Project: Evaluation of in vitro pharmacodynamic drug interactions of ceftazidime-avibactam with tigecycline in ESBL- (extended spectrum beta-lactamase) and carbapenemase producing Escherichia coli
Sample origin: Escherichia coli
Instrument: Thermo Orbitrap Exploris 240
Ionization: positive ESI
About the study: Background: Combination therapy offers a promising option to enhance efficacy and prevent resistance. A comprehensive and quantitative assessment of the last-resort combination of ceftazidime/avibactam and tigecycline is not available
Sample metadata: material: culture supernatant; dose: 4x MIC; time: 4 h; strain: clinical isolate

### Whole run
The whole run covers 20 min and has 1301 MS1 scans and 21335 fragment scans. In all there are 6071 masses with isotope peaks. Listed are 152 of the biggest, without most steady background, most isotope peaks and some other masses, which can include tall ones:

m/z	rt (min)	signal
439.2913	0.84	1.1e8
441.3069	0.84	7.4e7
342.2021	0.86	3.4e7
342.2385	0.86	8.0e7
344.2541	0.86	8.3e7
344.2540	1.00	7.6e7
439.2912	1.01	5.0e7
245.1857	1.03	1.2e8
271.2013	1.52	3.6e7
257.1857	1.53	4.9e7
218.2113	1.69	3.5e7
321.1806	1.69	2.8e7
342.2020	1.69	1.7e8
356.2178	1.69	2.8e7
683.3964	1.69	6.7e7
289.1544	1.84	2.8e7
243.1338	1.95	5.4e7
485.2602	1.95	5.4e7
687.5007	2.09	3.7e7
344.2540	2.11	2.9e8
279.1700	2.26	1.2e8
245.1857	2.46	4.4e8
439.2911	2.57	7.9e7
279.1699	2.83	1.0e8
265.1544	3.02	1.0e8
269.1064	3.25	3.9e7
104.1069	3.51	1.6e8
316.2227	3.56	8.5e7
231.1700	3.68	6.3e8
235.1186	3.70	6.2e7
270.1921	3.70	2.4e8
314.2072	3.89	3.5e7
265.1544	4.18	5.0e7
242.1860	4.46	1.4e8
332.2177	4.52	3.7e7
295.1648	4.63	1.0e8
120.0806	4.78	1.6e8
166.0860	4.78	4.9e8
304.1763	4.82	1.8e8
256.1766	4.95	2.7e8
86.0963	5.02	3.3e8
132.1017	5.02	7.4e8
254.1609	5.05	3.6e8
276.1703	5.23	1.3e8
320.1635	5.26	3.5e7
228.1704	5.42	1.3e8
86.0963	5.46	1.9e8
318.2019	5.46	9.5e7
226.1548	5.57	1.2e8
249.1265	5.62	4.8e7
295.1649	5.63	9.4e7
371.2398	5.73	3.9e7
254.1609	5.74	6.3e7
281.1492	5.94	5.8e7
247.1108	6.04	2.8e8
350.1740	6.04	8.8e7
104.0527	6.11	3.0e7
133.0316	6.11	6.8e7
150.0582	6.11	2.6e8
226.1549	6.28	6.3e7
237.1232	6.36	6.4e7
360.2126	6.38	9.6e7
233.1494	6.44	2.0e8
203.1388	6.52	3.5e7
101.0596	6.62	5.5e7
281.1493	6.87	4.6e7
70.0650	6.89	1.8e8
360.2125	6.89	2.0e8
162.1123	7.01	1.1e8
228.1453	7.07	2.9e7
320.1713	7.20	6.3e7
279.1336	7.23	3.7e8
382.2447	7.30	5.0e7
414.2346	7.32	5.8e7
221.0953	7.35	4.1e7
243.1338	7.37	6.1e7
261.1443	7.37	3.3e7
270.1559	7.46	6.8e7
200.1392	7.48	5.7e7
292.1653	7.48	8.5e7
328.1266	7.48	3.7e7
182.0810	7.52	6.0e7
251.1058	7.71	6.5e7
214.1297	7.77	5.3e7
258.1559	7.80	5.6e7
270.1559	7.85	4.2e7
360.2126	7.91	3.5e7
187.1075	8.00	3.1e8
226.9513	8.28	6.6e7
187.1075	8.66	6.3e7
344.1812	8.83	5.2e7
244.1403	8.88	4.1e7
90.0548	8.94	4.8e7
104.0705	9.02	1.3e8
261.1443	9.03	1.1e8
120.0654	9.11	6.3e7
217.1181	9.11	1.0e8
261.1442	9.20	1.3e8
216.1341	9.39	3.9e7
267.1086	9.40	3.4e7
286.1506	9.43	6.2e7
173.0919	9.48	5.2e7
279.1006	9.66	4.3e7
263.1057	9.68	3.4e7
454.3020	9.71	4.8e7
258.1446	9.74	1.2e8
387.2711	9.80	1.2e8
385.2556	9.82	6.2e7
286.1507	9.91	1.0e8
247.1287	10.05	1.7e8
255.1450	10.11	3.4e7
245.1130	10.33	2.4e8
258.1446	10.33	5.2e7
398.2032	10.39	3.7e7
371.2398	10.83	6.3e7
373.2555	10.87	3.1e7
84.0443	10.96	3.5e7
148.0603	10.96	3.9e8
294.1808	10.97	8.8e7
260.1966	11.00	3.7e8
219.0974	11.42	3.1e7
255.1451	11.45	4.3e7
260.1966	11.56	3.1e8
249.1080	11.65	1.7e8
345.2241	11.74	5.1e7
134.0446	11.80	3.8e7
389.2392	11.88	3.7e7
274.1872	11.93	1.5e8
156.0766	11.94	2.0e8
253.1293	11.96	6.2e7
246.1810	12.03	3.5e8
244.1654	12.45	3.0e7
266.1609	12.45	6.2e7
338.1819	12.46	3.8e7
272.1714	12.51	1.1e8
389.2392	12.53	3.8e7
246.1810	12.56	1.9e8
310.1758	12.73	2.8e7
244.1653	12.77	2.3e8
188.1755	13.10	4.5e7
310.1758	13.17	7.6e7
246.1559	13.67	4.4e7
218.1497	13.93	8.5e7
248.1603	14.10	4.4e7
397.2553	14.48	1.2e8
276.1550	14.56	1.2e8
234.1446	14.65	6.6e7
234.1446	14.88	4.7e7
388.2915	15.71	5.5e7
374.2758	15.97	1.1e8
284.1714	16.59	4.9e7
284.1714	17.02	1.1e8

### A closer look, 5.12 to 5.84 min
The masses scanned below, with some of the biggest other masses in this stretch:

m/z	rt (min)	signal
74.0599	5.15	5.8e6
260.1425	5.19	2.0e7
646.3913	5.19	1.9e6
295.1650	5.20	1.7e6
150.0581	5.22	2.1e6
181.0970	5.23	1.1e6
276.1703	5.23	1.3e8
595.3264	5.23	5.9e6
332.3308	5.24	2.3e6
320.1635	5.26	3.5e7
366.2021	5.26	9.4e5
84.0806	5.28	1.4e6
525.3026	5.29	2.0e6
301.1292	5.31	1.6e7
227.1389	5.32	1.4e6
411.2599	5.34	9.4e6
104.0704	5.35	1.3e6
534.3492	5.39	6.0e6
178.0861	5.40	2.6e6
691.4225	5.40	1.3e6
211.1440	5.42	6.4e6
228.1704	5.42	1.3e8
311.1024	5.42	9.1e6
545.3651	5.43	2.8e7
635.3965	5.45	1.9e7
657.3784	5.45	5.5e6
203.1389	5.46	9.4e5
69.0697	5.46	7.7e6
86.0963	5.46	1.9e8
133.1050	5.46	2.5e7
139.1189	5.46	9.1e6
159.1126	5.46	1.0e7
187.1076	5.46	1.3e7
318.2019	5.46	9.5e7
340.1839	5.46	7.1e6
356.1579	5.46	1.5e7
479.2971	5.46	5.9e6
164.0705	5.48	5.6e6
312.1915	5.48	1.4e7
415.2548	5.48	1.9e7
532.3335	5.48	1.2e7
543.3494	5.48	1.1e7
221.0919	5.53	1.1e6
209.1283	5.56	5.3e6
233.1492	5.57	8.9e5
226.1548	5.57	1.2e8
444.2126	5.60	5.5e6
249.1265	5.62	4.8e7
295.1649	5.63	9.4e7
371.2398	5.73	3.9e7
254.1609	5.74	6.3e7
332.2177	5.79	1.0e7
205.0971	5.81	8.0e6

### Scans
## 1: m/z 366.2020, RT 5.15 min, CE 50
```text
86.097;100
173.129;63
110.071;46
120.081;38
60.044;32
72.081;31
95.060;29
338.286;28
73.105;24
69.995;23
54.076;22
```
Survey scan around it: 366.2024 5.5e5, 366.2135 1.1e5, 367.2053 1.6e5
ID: Likely formula C18H27N3O5 ([M+H]+, ion C18H28N3O5+). Confidence 0.95.
Possible structures for C18H27N3O5 [M+H]+ (probability): Ser-Leu-Phe, CC(C)CC(NC(=O)C(N)CO)C(=O)NC(Cc1ccccc1)C(=O)O, p=5%; Leu-Ser-Phe, CC(C)CC(N)C(=O)NC(CO)C(=O)NC(Cc1ccccc1)C(=O)O, p=4%; Ser-Ile-Phe, CCC(C)C(NC(=O)C(N)CO)C(=O)NC(Cc1ccccc1)C(=O)O, p=3%; not listed, p=88%
Assigned peaks: 60.044 C2H6NO+; 72.081 C4H10N+; 86.097 C5H12N+; 95.060 C5H7N2+; 110.071 C5H8N3+; 120.081 C8H10N+; 173.129 C8H17N2O2+

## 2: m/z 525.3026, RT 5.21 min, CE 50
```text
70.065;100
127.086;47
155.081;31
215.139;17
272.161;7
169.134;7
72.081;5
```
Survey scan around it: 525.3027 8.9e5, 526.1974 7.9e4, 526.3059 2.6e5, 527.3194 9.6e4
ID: Composition C24H41N6O7+; not identified further. Confidence 0.99.
Assigned peaks: 70.065 C4H8N+; 72.081 C4H10N+; 127.086 C6H11N2O+; 155.081 C7H11N2O2+; 169.134 C9H17N2O+; 215.139 C10H19N2O3+; 272.161 C12H22N3O4+

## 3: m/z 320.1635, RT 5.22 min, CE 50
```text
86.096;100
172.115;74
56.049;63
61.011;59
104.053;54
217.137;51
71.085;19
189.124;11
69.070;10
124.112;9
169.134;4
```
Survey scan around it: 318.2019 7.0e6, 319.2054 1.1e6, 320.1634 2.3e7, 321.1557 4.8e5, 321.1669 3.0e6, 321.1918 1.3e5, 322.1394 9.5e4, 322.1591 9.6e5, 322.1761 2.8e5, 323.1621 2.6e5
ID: Likely formula C13H25N3O4S ([M+H]+, ion C13H26N3O4S+). Confidence 1.00.
Possible structures for C13H25N3O4S [M+H]+ (probability): Met-Ile-Gly, CCC(C)C(NC(=O)C(N)CCSC)C(=O)NCC(=O)O, p=35%; Met-Leu-Gly, CSCCC(N)C(=O)NC(CC(C)C)C(=O)NCC(=O)O, p=8%; not listed, p=57%
Assigned peaks: 56.049 C3H6N+; 61.011 C2H5S+; 69.070 C5H9+; 71.085 C5H11+; 86.096 C5H12N+; 104.053 C4H10NS+; 124.112 C8H14N+; 169.134 C9H17N2O+; 172.115 C9H18NS+; 189.124 C8H17N2O3+; 217.137 C10H21N2OS+

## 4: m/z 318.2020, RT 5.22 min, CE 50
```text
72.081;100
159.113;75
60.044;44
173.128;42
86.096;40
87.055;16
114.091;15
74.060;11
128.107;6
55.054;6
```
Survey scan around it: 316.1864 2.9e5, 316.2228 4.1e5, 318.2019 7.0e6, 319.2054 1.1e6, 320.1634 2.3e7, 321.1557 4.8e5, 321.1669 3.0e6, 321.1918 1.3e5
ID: Likely formula C14H27N3O5 ([M+H]+, ion C14H28N3O5+). Confidence 1.00. Likely class: Carboxylic acids and derivatives.
Possible structures for C14H27N3O5 [M+H]+ (probability): Ser-Val-Leu, CC(C)CC(NC(=O)C(NC(=O)C(N)CO)C(C)C)C(=O)O, p=12%; Ser-Leu-Val, CC(C)CC(NC(=O)C(N)CO)C(=O)NC(C(=O)O)C(C)C, p=6%; Ser-Val-Ile, CCC(C)C(NC(=O)C(NC(=O)C(N)CO)C(C)C)C(=O)O, p=4%; not listed, p=78%
Assigned peaks: 55.054 C4H7+; 60.044 C2H6NO+; 72.081 C4H10N+; 74.060 C3H8NO+; 86.096 C5H12N+; 87.055 C3H7N2O+; 114.091 C6H12NO+; 128.107 C7H14NO+; 159.113 C7H15N2O2+; 173.128 C8H17N2O2+

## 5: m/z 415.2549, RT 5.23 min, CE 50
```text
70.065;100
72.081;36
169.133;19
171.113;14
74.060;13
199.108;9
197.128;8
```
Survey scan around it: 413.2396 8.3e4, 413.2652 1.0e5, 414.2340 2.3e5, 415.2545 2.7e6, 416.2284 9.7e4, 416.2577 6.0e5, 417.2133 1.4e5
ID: Likely formula C19H34N4O6 ([M+H]+, ion C19H35N4O6+). Confidence 1.00. Likely class: Polypeptides.
Possible structures for C19H34N4O6 [M+H]+ (probability): CC(C)C(NC(=O)C(NC(=O)C1CCCN1C(=O)C(N)C(C)O)C(C)C)C(=O)O (in silico), p=21%; not listed, p=79%
Assigned peaks: 70.065 C4H8N+; 72.081 C4H10N+; 74.060 C3H8NO+; 169.133 C9H17N2O+; 171.113 C8H15N2O2+; 197.128 C10H17N2O2+; 199.108 C9H15N2O3+

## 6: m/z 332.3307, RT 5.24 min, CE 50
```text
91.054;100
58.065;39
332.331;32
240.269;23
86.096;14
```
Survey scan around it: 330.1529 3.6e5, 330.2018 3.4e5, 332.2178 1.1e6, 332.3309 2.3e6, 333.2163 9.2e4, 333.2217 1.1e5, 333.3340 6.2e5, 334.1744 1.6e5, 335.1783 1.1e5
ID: Composition C23H42N+; not identified further. Confidence 1.00.
Assigned peaks: 58.065 C3H8N+; 86.096 C5H12N+; 91.054 C7H7+; 240.269 C16H34N+; 332.331 C23H42N+ precursor

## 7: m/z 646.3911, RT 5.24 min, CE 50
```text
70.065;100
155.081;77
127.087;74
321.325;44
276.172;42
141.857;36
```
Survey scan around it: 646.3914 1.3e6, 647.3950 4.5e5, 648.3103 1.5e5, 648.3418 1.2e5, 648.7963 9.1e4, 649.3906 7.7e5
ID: Composition C32H52N7O7+; not identified further. Confidence 0.90.
Assigned peaks: 70.065 C4H8N+; 127.087 C6H11N2O+; 155.081 C7H11N2O2+; 276.172 C17H24O3+•

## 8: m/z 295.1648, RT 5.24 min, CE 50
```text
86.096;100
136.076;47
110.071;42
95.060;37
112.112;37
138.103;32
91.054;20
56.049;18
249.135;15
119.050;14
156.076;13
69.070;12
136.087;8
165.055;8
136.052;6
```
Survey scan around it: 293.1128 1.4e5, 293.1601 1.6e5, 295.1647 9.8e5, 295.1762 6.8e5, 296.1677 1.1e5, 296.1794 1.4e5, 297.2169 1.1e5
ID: H-Leu-Tyr-OH, CC(C)CC(N)C(=O)NC(Cc1ccc(O)cc1)C(=O)O or a close isomer (C15H22N2O4, [M+H]+). Confidence 0.90. Likely class: Carboxylic acids and derivatives.
Possible structures for C15H22N2O4 [M+H]+ (probability): H-Leu-Tyr-OH, CC(C)CC(N)C(=O)NC(Cc1ccc(O)cc1)C(=O)O, p=29%; Ile-Tyr, CCC(C)C(N)C(=O)NC(Cc1ccc(O)cc1)C(=O)O, p=14%; not listed, p=57%
Assigned peaks: 56.049 C3H6N+; 69.070 C5H9+; 86.096 C5H12N+; 91.054 C7H7+; 95.060 C5H7N2+; 112.112 C7H14N+; 119.050 C8H7O+; 136.076 C8H10NO+; 165.055 C9H9O3+

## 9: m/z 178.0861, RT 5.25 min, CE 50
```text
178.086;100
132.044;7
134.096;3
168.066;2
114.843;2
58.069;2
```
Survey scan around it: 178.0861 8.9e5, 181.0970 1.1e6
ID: Likely formula C10H11NO2 ([M+H]+, ion C10H12NO2+). Confidence 0.91.
Possible structures for C10H11NO2 [M+H]+ (probability): 3-ethoxy-2,3-dihydroisoindol-1-one, CCOC1NC(=O)c2ccccc21, p=7%; ethyl (E)-3-pyridin-2-ylprop-2-enoate, CCOC(=O)C=Cc1ccccn1, p=3%; not listed, p=90%
Assigned peaks: 132.044 C8H6NO+; 134.096 C9H12N+; 178.086 C10H12NO2+ precursor

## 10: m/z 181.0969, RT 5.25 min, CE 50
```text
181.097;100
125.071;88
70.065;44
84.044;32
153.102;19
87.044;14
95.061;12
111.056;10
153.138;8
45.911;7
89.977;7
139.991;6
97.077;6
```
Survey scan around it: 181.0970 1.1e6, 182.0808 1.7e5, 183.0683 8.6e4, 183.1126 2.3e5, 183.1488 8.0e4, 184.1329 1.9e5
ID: Composition C9H13N2O2+; not identified further. Confidence 1.00.
Assigned peaks: 70.065 C4H8N+; 84.044 C4H6NO+; 87.044 C4H7O2+; 95.061 C5H7N2+; 125.071 C6H9N2O+; 153.102 C8H13N2O+; 181.097 C9H13N2O2+ precursor

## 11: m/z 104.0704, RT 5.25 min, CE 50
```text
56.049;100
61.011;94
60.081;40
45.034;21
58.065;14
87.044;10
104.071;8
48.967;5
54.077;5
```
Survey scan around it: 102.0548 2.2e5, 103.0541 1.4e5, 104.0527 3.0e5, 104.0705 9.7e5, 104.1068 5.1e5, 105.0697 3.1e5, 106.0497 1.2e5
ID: Likely formula C4H9NO2 ([M+H]+, ion C4H10NO2+). Confidence 0.99.
Assigned peaks: 45.034 C2H5O+; 56.049 C3H6N+; 58.065 C3H8N+; 60.081 C3H10N+; 87.044 C4H7O2+; 104.071 C4H10NO2+ precursor

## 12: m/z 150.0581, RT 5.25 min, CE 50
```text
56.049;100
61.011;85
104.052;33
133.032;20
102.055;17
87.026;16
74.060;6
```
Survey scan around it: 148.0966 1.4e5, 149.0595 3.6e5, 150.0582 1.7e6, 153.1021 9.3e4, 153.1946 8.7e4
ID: Neutral formula C5H11NO2S ([M+H]+); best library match Methionine, SMILES CSCCC(N)C(=O)O.
Assigned peaks: 56.049 C3H6N+; 61.011 C2H5S+; 74.060 C3H8NO+; 87.026 C4H7S+; 102.055 C4H8NO2+; 104.052 C4H10NS+; 133.032 C5H9O2S+

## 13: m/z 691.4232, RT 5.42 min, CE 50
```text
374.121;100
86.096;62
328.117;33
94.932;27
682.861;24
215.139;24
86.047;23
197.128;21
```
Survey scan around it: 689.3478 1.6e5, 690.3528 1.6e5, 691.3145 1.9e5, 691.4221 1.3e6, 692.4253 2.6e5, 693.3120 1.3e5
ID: Best formula C40H55FN4O5 as [M+H]+; not identified further.
Assigned peaks: 86.096 C5H12N+; 197.128 C10H17N2O2+; 215.139 C10H19N2O3+; 328.117 C18H18NO5+; 374.121 C26H15FN2+•

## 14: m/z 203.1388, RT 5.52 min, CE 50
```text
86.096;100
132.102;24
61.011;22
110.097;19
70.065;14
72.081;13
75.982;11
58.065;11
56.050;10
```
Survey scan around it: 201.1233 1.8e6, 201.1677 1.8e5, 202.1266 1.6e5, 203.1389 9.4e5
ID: Composition C9H19N2O3+; not identified further. Confidence 1.00. Likely class: Carboxylic acids and derivatives.
Assigned peaks: 56.050 C3H6N+; 58.065 C3H8N+; 70.065 C4H8N+; 72.081 C4H10N+; 86.096 C5H12N+; 110.097 C7H12N+; 132.102 C6H14NO2+

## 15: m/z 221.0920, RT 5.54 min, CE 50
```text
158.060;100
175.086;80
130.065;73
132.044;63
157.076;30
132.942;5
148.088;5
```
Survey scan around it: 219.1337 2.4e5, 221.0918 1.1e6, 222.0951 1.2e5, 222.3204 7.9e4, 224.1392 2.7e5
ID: Likely formula C11H12N2O3 ([M+H]+, ion C11H13N2O3+). Confidence 0.95.
Possible structures for C11H12N2O3 [M+H]+ (probability): Oxindolylalanine, NC(CC1C(=O)Nc2ccccc21)C(=O)O, p=37%; O=C(O)C1CC2c3ccccc3NOC2N1, p=4%; 2-(3-amino-2-oxo-3,4-dihydro-1H-quinolin-4-yl)acetic acid, NC1C(=O)Nc2ccccc2C1CC(=O)O, p=4%; O=C(O)C1CC2(O)c3ccccc3NC2N1, p=3%; not listed, p=52%
Assigned peaks: 130.065 C9H8N+; 132.044 C8H6NO+; 157.076 C10H9N2+; 158.060 C10H8NO+; 175.086 C10H11N2O+

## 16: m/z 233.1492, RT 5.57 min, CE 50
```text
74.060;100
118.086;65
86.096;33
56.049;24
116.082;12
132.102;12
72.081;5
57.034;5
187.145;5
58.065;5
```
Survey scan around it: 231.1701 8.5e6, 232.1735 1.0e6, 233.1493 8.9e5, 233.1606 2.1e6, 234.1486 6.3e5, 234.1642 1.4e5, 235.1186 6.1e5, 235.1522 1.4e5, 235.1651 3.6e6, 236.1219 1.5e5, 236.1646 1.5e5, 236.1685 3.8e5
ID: Likely formula C10H20N2O4 ([M+H]+, ion C10H21N2O4+). Confidence 0.94. The spectrum may be mixed.
Assigned peaks: 56.049 C3H6N+; 57.034 C3H5O+; 58.065 C3H8N+; 72.081 C4H10N+; 74.060 C3H8NO+; 86.096 C5H12N+; 118.086 C5H12NO2+; 132.102 C6H14NO2+

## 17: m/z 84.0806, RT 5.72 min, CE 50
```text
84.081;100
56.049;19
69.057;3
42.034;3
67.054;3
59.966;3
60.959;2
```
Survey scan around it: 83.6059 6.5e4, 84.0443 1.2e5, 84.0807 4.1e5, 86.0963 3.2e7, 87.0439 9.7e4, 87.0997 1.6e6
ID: Composition C5H10N+; not identified further. May be an in-source fragment. Confidence 1.00.
Assigned peaks: 42.034 C2H4N+; 56.049 C3H6N+; 67.054 C5H7+; 84.081 C5H10N+ precursor

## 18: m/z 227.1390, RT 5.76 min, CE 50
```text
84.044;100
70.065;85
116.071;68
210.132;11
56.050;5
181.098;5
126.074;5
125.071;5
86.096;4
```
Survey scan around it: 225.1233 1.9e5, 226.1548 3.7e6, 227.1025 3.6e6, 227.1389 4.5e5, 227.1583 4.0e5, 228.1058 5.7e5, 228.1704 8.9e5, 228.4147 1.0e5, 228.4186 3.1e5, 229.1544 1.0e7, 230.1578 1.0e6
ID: Likely formula C11H18N2O3 ([M+H]+, ion C11H19N2O3+). Confidence 0.87. The spectrum may be mixed.
Assigned peaks: 56.050 C3H6N+; 70.065 C4H8N+; 84.044 C4H6NO+; 86.096 C5H12N+; 116.071 C5H10NO2+; 125.071 C6H9N2O+; 181.098 C9H13N2O2+

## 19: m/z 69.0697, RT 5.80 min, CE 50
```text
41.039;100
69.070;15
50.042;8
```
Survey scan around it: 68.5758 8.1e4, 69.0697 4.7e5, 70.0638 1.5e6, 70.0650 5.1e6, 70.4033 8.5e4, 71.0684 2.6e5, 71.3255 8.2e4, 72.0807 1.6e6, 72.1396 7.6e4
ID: Composition C5H9+; not identified further. A better scan would help confirm this. Confidence 0.93.
Assigned peaks: 41.039 C3H5+; 69.070 C5H9+ precursor

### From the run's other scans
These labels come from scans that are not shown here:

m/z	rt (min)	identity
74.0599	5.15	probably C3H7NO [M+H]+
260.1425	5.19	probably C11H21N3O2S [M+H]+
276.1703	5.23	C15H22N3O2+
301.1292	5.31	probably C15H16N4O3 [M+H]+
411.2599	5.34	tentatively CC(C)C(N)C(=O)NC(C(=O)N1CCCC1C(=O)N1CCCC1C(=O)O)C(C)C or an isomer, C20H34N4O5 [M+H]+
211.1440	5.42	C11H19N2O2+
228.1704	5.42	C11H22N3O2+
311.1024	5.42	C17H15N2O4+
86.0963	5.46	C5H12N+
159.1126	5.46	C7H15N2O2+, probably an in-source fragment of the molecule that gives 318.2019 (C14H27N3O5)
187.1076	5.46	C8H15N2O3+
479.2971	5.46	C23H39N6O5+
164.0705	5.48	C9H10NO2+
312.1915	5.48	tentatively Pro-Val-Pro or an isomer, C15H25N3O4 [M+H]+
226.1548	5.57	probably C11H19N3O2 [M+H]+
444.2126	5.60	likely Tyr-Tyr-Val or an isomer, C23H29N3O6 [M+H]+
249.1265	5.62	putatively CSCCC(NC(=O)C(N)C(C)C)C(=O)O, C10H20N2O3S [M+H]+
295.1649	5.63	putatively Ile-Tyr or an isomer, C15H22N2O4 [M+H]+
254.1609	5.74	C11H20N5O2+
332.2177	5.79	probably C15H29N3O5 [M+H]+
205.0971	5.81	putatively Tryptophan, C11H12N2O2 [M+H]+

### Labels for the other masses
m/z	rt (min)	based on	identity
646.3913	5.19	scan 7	C32H52N7O7+
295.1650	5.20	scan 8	H-Leu-Tyr-OH or an isomer, C15H22N2O4 [M+H]+
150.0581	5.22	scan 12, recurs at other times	putatively Methionine, C5H11NO2S [M+H]+ (perhaps background, or a peak's tail)
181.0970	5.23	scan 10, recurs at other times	C9H13N2O2+ (perhaps background, or a peak's tail)
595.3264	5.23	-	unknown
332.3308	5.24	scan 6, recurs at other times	C23H42N+ (perhaps background, or a peak's tail)
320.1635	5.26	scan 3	probably C13H25N3O4S [M+H]+
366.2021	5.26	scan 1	probably C18H27N3O5 [M+H]+
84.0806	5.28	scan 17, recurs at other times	C5H10N+ (perhaps background, or a peak's tail)
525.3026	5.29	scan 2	C24H41N6O7+
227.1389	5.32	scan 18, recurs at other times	probably C11H18N2O3 [M+H]+ (the spectrum may be mixed) (perhaps background, or a peak's tail)
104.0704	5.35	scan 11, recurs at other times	probably C4H9NO2 [M+H]+ (perhaps background, or a peak's tail)
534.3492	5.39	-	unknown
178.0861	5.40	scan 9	probably C10H11NO2 [M+H]+
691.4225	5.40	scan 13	probably C40H55FN4O5 [M+H]+
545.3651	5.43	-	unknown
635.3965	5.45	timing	probably [2M+H]+ of the molecule that gives 318.2019 (C14H27N3O5)
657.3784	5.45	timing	probably [2M+Na]+ of the molecule that gives 318.2019 (C14H27N3O5)
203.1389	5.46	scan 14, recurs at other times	C9H19N2O3+ (perhaps background, or a peak's tail)
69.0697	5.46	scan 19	probably C5H9+
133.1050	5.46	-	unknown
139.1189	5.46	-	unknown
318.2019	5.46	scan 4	probably C14H27N3O5 [M+H]+
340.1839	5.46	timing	probably [M+Na]+ of the molecule that gives 318.2019 (C14H27N3O5)
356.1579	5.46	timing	probably [M+K]+ of the molecule that gives 318.2019 (C14H27N3O5)
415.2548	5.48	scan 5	probably C19H34N4O6 [M+H]+
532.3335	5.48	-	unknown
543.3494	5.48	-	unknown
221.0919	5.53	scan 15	probably C11H12N2O3 [M+H]+
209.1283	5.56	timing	probably [M+H-NH3]+ of the molecule that gives 226.1548 (C11H19N3O2)
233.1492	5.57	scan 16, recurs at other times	probably C10H20N2O4 [M+H]+ (the spectrum may be mixed) (perhaps background, or a peak's tail)
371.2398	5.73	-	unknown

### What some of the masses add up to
- At 5.46 min, 6 masses probably come from one molecule, C14H27N3O5: 318.2019 [M+H]+, 340.1839 [M+Na]+, 356.1579 [M+K]+, 635.3965 [2M+H]+, 657.3784 [2M+Na]+ and 159.1126 fragment.
- At 5.57 min, 2 masses probably come from one molecule, C11H19N3O2: 226.1548 [M+H]+ and 209.1283 [M+H-NH3]+.